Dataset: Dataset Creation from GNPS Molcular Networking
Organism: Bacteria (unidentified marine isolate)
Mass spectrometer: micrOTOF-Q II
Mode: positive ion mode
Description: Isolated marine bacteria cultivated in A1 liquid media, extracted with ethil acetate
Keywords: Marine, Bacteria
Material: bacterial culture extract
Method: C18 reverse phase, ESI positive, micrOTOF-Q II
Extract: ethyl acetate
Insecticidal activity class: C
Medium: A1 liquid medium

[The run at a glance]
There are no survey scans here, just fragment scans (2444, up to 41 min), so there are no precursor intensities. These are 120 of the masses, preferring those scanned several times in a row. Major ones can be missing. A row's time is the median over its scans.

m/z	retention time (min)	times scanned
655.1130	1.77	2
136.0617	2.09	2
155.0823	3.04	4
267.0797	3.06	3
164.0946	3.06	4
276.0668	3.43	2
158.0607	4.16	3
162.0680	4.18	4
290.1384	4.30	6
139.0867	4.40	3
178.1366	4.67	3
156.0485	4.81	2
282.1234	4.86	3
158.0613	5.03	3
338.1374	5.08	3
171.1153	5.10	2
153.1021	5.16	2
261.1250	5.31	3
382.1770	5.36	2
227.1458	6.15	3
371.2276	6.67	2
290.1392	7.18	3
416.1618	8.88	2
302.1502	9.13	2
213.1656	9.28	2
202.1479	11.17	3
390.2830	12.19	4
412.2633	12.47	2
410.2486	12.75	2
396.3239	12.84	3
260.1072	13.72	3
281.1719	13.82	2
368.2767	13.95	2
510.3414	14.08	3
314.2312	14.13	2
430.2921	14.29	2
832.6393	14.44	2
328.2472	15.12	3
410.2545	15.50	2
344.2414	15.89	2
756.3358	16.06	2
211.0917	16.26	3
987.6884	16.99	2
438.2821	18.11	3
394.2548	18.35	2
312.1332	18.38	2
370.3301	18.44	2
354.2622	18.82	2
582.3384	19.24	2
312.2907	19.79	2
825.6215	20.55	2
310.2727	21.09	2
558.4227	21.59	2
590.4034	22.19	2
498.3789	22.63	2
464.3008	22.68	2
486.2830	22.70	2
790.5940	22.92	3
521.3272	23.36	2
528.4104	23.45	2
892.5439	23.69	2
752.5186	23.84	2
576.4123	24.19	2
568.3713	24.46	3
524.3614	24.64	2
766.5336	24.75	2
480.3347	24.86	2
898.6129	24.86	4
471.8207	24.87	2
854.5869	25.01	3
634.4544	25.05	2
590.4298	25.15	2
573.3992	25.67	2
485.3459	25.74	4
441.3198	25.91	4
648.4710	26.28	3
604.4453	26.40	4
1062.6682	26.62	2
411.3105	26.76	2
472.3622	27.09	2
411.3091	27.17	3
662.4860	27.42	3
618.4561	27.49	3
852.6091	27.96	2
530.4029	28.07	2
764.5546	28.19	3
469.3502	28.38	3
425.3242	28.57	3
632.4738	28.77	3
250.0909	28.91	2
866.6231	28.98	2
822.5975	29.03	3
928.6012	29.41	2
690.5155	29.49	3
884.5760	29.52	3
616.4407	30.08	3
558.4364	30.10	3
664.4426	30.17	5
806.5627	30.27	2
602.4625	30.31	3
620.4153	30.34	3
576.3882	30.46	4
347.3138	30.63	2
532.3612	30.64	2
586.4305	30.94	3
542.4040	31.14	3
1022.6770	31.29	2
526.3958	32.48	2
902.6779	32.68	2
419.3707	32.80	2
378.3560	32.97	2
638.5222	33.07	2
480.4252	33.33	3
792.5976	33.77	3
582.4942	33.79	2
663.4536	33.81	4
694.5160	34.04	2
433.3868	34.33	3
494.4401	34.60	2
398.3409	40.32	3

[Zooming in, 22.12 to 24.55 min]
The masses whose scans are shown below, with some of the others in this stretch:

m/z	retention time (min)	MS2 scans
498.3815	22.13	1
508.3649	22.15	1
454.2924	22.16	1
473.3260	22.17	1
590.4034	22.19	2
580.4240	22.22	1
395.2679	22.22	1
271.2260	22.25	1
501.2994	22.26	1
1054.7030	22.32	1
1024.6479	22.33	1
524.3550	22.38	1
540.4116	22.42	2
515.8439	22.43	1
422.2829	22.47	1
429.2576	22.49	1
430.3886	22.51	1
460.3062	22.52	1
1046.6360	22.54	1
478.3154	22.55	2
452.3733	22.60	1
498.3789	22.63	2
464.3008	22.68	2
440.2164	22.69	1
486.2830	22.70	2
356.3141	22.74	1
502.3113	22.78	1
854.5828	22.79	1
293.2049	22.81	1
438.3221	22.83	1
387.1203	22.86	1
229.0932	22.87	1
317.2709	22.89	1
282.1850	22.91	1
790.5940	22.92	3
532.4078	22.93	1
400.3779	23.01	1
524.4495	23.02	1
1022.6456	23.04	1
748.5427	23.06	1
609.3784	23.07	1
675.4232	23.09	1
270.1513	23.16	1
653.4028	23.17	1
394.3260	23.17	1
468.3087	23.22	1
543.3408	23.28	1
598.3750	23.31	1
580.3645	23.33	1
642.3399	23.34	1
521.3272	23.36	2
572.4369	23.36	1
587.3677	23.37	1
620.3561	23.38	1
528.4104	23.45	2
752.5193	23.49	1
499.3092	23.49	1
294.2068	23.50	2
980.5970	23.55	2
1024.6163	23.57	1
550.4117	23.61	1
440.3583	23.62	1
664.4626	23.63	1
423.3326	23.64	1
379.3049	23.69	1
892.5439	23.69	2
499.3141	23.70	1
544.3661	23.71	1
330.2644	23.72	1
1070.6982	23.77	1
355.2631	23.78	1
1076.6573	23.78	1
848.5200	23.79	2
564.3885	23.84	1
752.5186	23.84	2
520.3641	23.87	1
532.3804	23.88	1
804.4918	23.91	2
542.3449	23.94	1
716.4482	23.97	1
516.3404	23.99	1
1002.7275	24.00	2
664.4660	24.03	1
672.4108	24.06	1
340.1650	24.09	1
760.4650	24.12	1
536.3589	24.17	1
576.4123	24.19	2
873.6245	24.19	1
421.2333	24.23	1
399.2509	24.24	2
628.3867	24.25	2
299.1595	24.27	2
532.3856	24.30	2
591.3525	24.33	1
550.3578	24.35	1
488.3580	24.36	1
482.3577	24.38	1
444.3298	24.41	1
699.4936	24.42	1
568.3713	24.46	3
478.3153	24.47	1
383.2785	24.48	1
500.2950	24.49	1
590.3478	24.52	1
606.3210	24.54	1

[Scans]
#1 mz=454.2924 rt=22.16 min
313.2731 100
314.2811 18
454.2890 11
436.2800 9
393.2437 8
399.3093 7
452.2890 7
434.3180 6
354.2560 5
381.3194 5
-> LPE 16:0, C21H44NO7P, [M+H]+; lysophosphatidylethanolamine by its class-specific fragments. Branching and the place of the chain on the backbone are not determined.
Peak assignments: 313.2731 C19H37O3+; 436.2800 C21H43NO6P+; 454.2890 C21H45NO7P+ precursor

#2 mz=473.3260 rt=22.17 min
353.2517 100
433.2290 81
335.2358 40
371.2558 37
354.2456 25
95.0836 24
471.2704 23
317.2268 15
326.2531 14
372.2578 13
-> Best ion formula, uncertain: C29H45O5+. Much of the strong signal is not assigned to this ion.

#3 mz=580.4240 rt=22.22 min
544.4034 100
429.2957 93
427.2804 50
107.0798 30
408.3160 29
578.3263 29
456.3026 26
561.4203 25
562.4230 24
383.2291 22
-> Losses from the precursor: 2 H2O to 544.4034.

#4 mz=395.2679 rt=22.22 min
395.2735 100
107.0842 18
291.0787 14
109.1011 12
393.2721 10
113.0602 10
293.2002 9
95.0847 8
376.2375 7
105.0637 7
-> Fragments with one fitting formula: 105.0637 C3H9N2O2+.

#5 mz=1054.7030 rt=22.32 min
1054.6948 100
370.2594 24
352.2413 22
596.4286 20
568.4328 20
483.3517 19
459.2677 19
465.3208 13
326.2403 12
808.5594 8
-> Best ion formula, uncertain: C53H96N7O14+. (p = 0.63).
Ranked candidates for C53H95N7O14 [M+H]+: 0.14 CCC(C)CCCCCCCCC(O)CC(=O)NC(CCC(=O)O)C(=O)NC(CC(C)C)C(=O)NC(CC(C)C)C(=O)NC(C(=O)NC(CC(=O)O)C(=O)NC(CC(C)C)C(=O)NC(CC(C)C)C(=O)O)C(C)C; 0.10 Gageostatin B, CCC(C)CC(C)CCCCCC(O)CC(=O)NC(CCC(=O)O)C(=O)NC(CC(C)C)C(=O)NC(CC(C)C)C(=O)NC(C(=O)NC(CC(=O)O)C(=O)NC(CC(C)C)C(=O)NC(CC(C)C)C(=O)O)C(C)C; 0.09 CC(C)CCCCCCCCCC(O)CC(=O)NC(CCC(=O)O)C(=O)NC(CC(C)C)C(=O)NC(CC(C)C)C(=O)NC(C(=O)NC(CC(=O)O)C(=O)NC(CC(C)C)C(=O)NC(CC(C)C)C(=O)O)C(C)C; 0.67 none of these

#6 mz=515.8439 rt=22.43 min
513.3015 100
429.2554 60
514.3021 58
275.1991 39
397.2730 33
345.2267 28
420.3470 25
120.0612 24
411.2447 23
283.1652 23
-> No annotation.

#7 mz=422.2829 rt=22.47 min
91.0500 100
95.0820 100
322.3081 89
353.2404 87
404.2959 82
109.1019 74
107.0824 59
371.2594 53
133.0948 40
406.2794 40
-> Fragments with one fitting formula: 133.0948 C5H13N2O2+, 109.1019 C8H13+.

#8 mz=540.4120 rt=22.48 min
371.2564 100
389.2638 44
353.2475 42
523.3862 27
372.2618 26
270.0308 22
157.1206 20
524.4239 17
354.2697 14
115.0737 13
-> Losses from the precursor: NH3 to 523.3862. Ranked ion formulas (unconfirmed): C31H59NO4P+, score 0.54; C33H54N3O3+, score 0.22.

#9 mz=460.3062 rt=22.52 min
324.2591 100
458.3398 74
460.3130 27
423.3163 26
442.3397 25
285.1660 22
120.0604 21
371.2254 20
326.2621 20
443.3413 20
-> Unknown.

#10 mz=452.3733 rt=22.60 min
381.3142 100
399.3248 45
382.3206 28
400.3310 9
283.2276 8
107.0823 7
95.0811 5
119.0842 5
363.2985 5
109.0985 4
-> Best ion formula, uncertain: C27H50NO4+. (p = 0.66).
Ranked candidates for C27H46O4 [M+NH4]+: 0.04 7alpha,12alpha,24-trihydroxy-5beta-cholestan-3-one, CC(C)C(O)CCC(C)C1CCC2C3C(O)CC4CC(=O)CCC4(C)C3CC(O)C12C; 0.04 5alpha-Cholest-25-ene-3alpha,7alpha,12alpha,26-tetrol, CC(=CO)CCCC(C)C1CCC2C3C(O)CC4CC(O)CCC4(C)C3CC(O)C12C; 0.03 3alpha,12alpha,25-Trihydroxy-5beta-cholestan-7-one, CC(CCCC(C)(C)O)C1CCC2C3C(=O)CC4CC(O)CCC4(C)C3CC(O)C12C; 0.89 none of these
Peak assignments: 119.0842 C9H11+; 283.2276 C17H31O3+; 381.3142 C27H41O+; 399.3248 C27H43O2+

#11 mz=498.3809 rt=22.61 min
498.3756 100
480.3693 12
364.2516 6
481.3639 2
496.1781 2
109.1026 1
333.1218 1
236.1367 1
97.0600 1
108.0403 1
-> Losses from the precursor: H2O to 480.3693.

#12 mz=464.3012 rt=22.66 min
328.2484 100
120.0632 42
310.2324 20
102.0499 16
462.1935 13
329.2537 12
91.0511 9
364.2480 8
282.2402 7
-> Best ion formula, uncertain: C26H42NO6+. (p = 0.60).
Peak assignments: 120.0632 C4H10NO3+; 282.2402 C17H32NO2+; 328.2484 C18H34NO4+; 364.2480 C21H34NO4+

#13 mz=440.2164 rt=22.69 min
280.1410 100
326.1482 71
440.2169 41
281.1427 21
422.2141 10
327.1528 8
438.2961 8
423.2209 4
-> Ranked ion formulas (unconfirmed): C24H30N3O5+, score 0.10.

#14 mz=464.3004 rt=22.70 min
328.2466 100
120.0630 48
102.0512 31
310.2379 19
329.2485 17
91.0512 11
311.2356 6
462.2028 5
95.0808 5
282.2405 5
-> Best ion formula, uncertain: C26H42NO6+. (p = 0.60).
Peak assignments: 120.0630 C4H10NO3+; 282.2405 C17H32NO2+; 310.2379 C18H32NO3+; 311.2356 C22H31O+; 328.2466 C18H34NO4+

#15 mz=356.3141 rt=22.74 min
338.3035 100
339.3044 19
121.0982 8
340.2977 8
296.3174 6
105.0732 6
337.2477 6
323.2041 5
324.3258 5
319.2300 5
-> Best ion formula, uncertain: C21H42NO3+. (p = 0.63).
Peak assignments: 338.3035 C21H40NO2+

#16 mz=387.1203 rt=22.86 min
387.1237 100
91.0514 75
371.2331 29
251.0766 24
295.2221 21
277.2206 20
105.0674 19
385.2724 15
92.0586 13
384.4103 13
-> Unassigned.

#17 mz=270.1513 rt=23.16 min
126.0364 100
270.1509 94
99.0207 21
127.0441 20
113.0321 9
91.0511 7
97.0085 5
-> Likely formula C14H23NO2S ([M+H]+, ion C14H24NO2S+). (p = 0.73).
Ranked candidates for C14H23NO2S [M+H]+: 0.30 CCCCCCCC(=O)OCCc1scnc1C; 0.70 none of these
Peak assignments: 97.0085 C5H5S+; 126.0364 C6H8NS+; 270.1509 C14H24NO2S+ precursor

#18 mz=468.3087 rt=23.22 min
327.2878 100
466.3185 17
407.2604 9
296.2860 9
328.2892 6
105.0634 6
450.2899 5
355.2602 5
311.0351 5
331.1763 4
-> Lipid: LPE 17:0 (C22H46NO7P, [M+H]+).
Peak assignments: 327.2878 C20H39O3+; 355.2602 C17H40O5P+

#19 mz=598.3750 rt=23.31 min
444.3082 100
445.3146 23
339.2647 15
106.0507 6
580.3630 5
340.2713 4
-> Ranked ion formulas (unconfirmed): C35H52NO7+, score 0.74; C30H52N3O9+, score 0.18. If C35H52NO7+: assigned ions: 580.3630 C35H50NO6+, 445.3146 C24H45O7+, 444.3082 C27H42NO4+, 339.2647 C24H35O+, 106.0507 C3H8NO3+.

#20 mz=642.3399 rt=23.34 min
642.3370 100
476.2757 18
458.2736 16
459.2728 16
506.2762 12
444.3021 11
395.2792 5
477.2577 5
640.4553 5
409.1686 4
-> Ranked ion formulas (unconfirmed): C32H53NO10P+, score 0.15.

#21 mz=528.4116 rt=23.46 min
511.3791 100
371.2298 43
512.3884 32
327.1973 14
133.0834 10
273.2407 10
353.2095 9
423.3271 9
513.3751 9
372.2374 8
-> Likely formula C26H54O9 ([M+NH4]+, ion C26H58NO9+). (p = 0.90). Class: Organooxygen compounds. This scan alone may not settle the call.
Ranked candidates for C26H54O9 [M+NH4]+: 0.43 CCCCCCCCCCOCCOCCOCCOCCOCCOCCOCCOCCO; 0.04 CC(C)CCCCCCCOCCOCCOCCOCCOCCOCCOCCOCCO; 0.04 CCCCCC(CCC)COCCOCCOCCOCCOCCOCCOCCOCCO; 0.49 none of these
Peak assignments: 133.0834 C6H13O3+; 273.2407 C16H33O3+; 327.1973 C14H31O8+; 371.2298 C16H35O9+; 423.3271 C22H47O7+; 511.3791 C26H55O9+

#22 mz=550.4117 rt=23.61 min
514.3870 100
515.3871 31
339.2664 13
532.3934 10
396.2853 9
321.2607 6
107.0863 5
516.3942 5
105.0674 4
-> Likely formula C32H55NO6 ([M+H]+, ion C32H56NO6+). (p = 0.97). Class: Steroids and steroid derivatives.
Peak assignments: 107.0863 C8H11+; 321.2607 C17H37O5+; 514.3870 C32H52NO4+; 532.3934 C32H54NO5+

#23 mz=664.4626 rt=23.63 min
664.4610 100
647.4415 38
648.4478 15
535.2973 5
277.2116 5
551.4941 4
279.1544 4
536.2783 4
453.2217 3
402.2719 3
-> Composition C34H66NO11+; not identified further. This scan alone may not settle the call.

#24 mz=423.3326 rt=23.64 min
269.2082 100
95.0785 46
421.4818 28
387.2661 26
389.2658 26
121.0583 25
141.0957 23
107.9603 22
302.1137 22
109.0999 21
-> Best ion formula, uncertain: C22H47O7+. Another ion of the same compound would help confirm this.

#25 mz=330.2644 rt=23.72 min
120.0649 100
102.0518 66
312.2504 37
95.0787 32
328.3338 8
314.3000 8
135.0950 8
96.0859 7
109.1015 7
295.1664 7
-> Likely formula C18H35NO4 ([M+H]+, ion C18H36NO4+). (p = 0.88). Class: Carboxylic acids and derivatives.
Peak assignments: 109.1015 C8H13+; 120.0649 C4H10NO3+; 312.2504 C18H34NO3+

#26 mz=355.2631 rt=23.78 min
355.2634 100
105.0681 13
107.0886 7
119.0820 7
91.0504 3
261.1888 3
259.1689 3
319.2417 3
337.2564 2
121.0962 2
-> Losses from the precursor: 2 H2O to 319.2417.

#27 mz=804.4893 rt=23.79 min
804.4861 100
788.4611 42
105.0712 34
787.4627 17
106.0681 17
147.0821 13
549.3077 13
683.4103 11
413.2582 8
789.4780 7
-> Losses from the precursor: NH3 to 787.4627.

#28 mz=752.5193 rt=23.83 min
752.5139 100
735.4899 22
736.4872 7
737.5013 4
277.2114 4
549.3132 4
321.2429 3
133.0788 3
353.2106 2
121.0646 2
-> Losses from the precursor: NH3 to 735.4899. Ranked ion formulas (unconfirmed): C44H70N3O7+, score 0.26.

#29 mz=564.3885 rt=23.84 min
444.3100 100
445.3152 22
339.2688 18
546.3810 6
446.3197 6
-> Best ion formula, uncertain: C32H54NO7+. (p = 0.61).
Peak assignments: 339.2688 C24H35O+; 444.3100 C27H42NO4+; 546.3810 C32H52NO6+

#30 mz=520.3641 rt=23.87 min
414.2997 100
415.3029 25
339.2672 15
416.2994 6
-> Likely formula C30H49NO6 ([M+H]+, ion C30H50NO6+). (p = 0.79). Class: Steroids and steroid derivatives.
Ranked candidates for C30H49NO6 [M+H]+: 0.10 CCCC(=O)OC1CCC2(C)C(CCC3C2CC(O)C2(C)C(C(C)CCC(=O)NCC(=O)O)CCC32)C1 (in silico); 0.03 CCCC(=O)OC1CC2C(CCC3CC(O)CCC32C)C2CCC(C(C)CCC(=O)NCC(=O)O)C12C (in silico); 0.87 none of these
Peak assignments: 339.2672 C24H35O+; 414.2997 C26H40NO3+; 416.2994 C22H42NO6+

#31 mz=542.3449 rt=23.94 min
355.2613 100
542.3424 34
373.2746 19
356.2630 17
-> Comes out with scan 30, and together they fit one molecule, C30H49NO6, as [M+H]+ there and [M+Na]+ here. That would make the ion C30H49NNaO6+.

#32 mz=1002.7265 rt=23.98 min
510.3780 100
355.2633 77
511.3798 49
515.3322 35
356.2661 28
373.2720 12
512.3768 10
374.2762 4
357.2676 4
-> Likely formula C29H48O6 ([2M+NH4]+, ion C58H100NO12+). (p = 0.88). Class: Steroids and steroid derivatives. Another ion of the same compound would help confirm this.
Peak assignments: 355.2633 C24H35O2+; 373.2720 C24H37O3+; 510.3780 C29H52NO6+

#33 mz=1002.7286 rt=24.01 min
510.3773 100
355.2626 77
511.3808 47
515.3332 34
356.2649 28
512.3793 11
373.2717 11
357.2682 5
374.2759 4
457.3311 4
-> Best ion formula, uncertain: C58H100NO12+. Another ion of the same compound would help confirm this. (p = 0.60).
Peak assignments: 355.2626 C24H35O2+; 373.2717 C24H37O3+; 457.3311 C29H45O4+; 510.3773 C29H52NO6+; 512.3793 C25H54NO9+

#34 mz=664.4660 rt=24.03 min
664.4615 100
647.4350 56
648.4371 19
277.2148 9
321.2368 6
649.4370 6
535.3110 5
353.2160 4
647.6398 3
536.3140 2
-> Likely formula C34H62O11 ([M+NH4]+, ion C34H66NO11+). (p = 0.95).
Ranked candidates for C34H62O11 [M+NH4]+: 0.48 Oxtoxynol-10, CC(C)(C)CC(C)(C)c1ccc(OCCOCCOCCOCCOCCOCCOCCOCCOCCOCCO)cc1; 0.07 CCCCCC(C)(C)c1ccc(OCCOCCOCCOCCOCCOCCOCCOCCOCCOCCO)cc1; 0.04 CCCCCCCCc1ccc(OCCOCCOCCOCCOCCOCCOCCOCCOCCOCCO)cc1; 0.04 CCCCCCCCc1ccccc1OCCOCCOCCOCCOCCOCCOCCOCCOCCOCCO; 0.37 none of these
Peak assignments: 277.2148 C18H29O2+; 353.2160 C16H33O8+; 535.3110 C26H47O11+; 647.4350 C34H63O11+; 664.4615 C34H66NO11+ precursor

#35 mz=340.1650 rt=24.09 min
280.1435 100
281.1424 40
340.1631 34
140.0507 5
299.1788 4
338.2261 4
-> Losses from the precursor: C2H4O2 to 280.1435. Ranked ion formulas (unconfirmed): C19H22N3O3+, score 0.47.

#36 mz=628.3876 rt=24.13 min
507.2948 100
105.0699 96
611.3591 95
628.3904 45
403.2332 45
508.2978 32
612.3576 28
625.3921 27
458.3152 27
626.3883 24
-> Losses from the precursor: NH3 to 611.3591.

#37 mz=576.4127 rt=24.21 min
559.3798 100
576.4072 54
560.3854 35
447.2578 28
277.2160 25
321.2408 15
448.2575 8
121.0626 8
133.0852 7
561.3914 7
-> [M+NH4]+ of C30H54O9; best candidate, uncertain: Anapoe-X-114, CC(C)(C)CC(C)(C)c1ccc(OCCOCCOCCOCCOCCOCCOCCOCCO)cc1. (p = 0.63). Class: Benzene and substituted derivatives.
Ranked candidates for C30H54O9 [M+NH4]+: 0.63 Anapoe-X-114, CC(C)(C)CC(C)(C)c1ccc(OCCOCCOCCOCCOCCOCCOCCOCCO)cc1; 0.37 none of these
Peak assignments: 121.0626 C8H9O+; 133.0852 C6H13O3+; 277.2160 C18H29O2+; 447.2578 C22H39O9+; 559.3798 C30H55O9+; 576.4072 C30H58NO9+ precursor

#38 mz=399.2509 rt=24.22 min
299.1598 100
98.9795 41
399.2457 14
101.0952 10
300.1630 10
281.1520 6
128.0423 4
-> Likely Tri(butoxyethyl)phosphate, CCCCOCCOP(=O)(OCCOCCCC)OCCOCCCC or a close isomer (C18H39O7P, [M+H]+). (p = 0.90). Class: Organic phosphoric acids and derivatives.
Ranked candidates for C18H39O7P [M+H]+: 0.38 Tri(butoxyethyl)phosphate, CCCCOCCOP(=O)(OCCOCCCC)OCCOCCCC; 0.62 none of these
Peak assignments: 101.0952 C6H13O+; 281.1520 C12H26O5P+; 299.1598 C12H28O6P+; 399.2457 C18H40O7P+ precursor

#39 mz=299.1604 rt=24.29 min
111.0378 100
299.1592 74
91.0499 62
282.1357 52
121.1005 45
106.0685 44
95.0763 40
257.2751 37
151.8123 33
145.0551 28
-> Composition C12H28O6P+; not identified further. May be an in-source fragment. Much of the strong signal is not assigned to this ion.

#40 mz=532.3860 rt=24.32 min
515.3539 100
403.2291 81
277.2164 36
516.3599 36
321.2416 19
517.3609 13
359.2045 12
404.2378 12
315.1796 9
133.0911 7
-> [M+NH4]+ of C28H50O8; best candidate, uncertain: CC(C)(C)CC(C)(C)c1ccc(OCCOCCOCCOCCOCCOCCOCCO)cc1. (p = 0.62). Class: Benzene and substituted derivatives.
Ranked candidates for C28H50O8 [M+NH4]+: 0.62 CC(C)(C)CC(C)(C)c1ccc(OCCOCCOCCOCCOCCOCCOCCO)cc1; 0.03 CCCCCC(C)(C)c1ccc(OCCOCCOCCOCCOCCOCCOCCO)cc1; 0.35 none of these
Peak assignments: 277.2164 C18H29O2+; 315.1796 C16H27O6+; 359.2045 C18H31O7+; 403.2291 C20H35O8+; 515.3539 C28H51O8+

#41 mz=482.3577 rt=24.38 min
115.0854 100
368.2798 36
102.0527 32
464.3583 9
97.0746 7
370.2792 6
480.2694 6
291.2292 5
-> Fragments with one fitting formula: 115.0854 C5H11N2O+, 102.0527 C4H8NO2+.

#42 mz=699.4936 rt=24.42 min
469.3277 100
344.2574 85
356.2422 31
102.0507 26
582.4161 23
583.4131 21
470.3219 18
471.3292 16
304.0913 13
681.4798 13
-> Losses from the precursor: H2O to 681.4798. Ranked ion formulas (unconfirmed): C41H67N2O7+, score 0.61. The first would be C41H66N2O7 as [M+H]+. If C41H67N2O7+: fragment formulas: 681.4798 C41H65N2O6+, 582.4161 C36H56NO5+, 470.3219 C29H44NO4+, 356.2422 C19H34NO5+, 344.2574 C22H34NO2+.

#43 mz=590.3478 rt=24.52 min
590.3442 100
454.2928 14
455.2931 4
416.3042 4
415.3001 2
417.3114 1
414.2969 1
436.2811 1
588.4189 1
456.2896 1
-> Ranked ion formulas (unconfirmed): C29H53NO9P+, score 0.19.

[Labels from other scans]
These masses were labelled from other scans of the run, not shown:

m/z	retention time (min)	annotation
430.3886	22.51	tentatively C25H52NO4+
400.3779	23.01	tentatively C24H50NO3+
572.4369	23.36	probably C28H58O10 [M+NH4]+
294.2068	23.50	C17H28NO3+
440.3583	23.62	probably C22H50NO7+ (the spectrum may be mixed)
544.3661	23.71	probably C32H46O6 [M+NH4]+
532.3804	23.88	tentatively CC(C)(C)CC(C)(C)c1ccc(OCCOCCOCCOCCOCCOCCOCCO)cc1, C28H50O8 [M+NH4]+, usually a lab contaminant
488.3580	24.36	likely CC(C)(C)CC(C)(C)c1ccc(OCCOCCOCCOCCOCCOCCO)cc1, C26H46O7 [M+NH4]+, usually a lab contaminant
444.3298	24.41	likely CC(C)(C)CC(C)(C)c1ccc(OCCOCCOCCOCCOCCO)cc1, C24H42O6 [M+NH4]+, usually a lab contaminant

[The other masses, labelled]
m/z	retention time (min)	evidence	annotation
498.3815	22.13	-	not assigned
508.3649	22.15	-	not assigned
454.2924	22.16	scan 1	LPE 16:0, C21H44NO7P [M+H]+
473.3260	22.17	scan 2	tentatively C29H45O5+ (the spectrum may be mixed)
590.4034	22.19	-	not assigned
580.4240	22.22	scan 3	not assigned
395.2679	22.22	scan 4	not assigned
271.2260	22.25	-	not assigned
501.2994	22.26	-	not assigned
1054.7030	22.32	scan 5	tentatively C53H96N7O14+
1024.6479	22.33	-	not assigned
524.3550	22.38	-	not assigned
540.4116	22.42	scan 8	not assigned
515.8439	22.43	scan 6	not assigned
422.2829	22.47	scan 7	not assigned
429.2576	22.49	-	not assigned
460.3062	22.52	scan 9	not assigned
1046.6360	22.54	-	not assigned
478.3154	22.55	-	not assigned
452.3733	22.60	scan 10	tentatively C27H50NO4+
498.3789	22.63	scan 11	not assigned
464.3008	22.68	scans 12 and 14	tentatively C26H42NO6+
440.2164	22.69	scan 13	not assigned
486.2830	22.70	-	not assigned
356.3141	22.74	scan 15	tentatively C21H42NO3+
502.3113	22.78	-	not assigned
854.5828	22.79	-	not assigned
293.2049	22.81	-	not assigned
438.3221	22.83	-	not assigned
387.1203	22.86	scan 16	not assigned
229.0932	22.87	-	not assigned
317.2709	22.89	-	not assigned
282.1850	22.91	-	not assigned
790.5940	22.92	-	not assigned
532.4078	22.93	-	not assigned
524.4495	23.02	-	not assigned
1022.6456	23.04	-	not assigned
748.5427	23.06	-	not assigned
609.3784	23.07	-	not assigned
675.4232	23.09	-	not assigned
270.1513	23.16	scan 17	probably C14H23NO2S [M+H]+
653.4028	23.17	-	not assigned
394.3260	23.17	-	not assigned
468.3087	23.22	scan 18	LPE 17:0, C22H46NO7P [M+H]+
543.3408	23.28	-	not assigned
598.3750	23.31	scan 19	not assigned
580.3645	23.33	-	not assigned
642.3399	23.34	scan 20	not assigned
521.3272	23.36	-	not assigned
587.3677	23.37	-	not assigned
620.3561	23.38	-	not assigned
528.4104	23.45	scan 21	probably C26H54O9 [M+NH4]+
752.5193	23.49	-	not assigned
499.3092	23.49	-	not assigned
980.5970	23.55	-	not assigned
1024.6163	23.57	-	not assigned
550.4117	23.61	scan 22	probably C32H55NO6 [M+H]+
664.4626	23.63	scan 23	probably C34H66NO11+, in a PEG-type series, so probably a contaminant
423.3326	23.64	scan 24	tentatively C22H47O7+
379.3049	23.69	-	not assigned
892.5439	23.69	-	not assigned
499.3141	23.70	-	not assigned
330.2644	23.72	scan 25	probably C18H35NO4 [M+H]+
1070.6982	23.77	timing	probably [2M+NH4]+ of the molecule that gives 544.3661 (C32H46O6)
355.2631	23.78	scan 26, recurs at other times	not assigned (perhaps background, or a peak's tail)
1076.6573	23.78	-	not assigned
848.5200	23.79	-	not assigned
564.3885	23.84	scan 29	tentatively C32H54NO7+
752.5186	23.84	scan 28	not assigned
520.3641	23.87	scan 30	probably C30H49NO6 [M+H]+
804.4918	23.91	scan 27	not assigned
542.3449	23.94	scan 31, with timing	probably [M+Na]+ of the molecule that gives 520.3641 (C30H49NO6)
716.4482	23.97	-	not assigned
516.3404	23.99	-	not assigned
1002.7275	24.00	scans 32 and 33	probably C29H48O6 [2M+NH4]+
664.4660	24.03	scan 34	probably C34H62O11 [M+NH4]+, in a PEG-type series, so probably a contaminant
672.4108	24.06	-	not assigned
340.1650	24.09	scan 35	not assigned
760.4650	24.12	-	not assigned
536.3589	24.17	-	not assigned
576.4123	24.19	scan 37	tentatively Anapoe-X-114, C30H54O9 [M+NH4]+, usually a lab contaminant
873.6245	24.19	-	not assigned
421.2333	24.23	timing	probably [M+Na]+ of the molecule that gives 399.2509 (likely Tri(butoxyethyl)phosphate or an isomer), usually a lab contaminant
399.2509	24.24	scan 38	likely Tri(butoxyethyl)phosphate or an isomer, C18H39O7P [M+H]+, usually a lab contaminant
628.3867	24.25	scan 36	not assigned
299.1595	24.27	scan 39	probably C12H28O6P+ (the spectrum may be mixed)
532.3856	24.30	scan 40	tentatively CC(C)(C)CC(C)(C)c1ccc(OCCOCCOCCOCCOCCOCCOCCO)cc1, C28H50O8 [M+NH4]+, usually a lab contaminant
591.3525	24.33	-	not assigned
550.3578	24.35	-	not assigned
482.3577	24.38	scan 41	not assigned
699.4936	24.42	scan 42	not assigned
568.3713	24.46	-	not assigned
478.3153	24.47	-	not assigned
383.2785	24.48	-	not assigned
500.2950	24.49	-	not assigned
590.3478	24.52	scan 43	not assigned
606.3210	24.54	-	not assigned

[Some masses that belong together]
- At 23.71 min, 2 masses probably come from one molecule, C32H46O6: 544.3661 [M+NH4]+ and 1070.6982 [2M+NH4]+.
- At 23.87 min, 2 masses probably come from one molecule, C30H49NO6: 520.3641 [M+H]+ and 542.3449 [M+Na]+.
- At 24.24 min, 2 masses probably come from one molecule, likely Tri(butoxyethyl)phosphate or an isomer (C18H39O7P), usually a lab contaminant: 399.2509 [M+H]+ and 421.2333 [M+Na]+.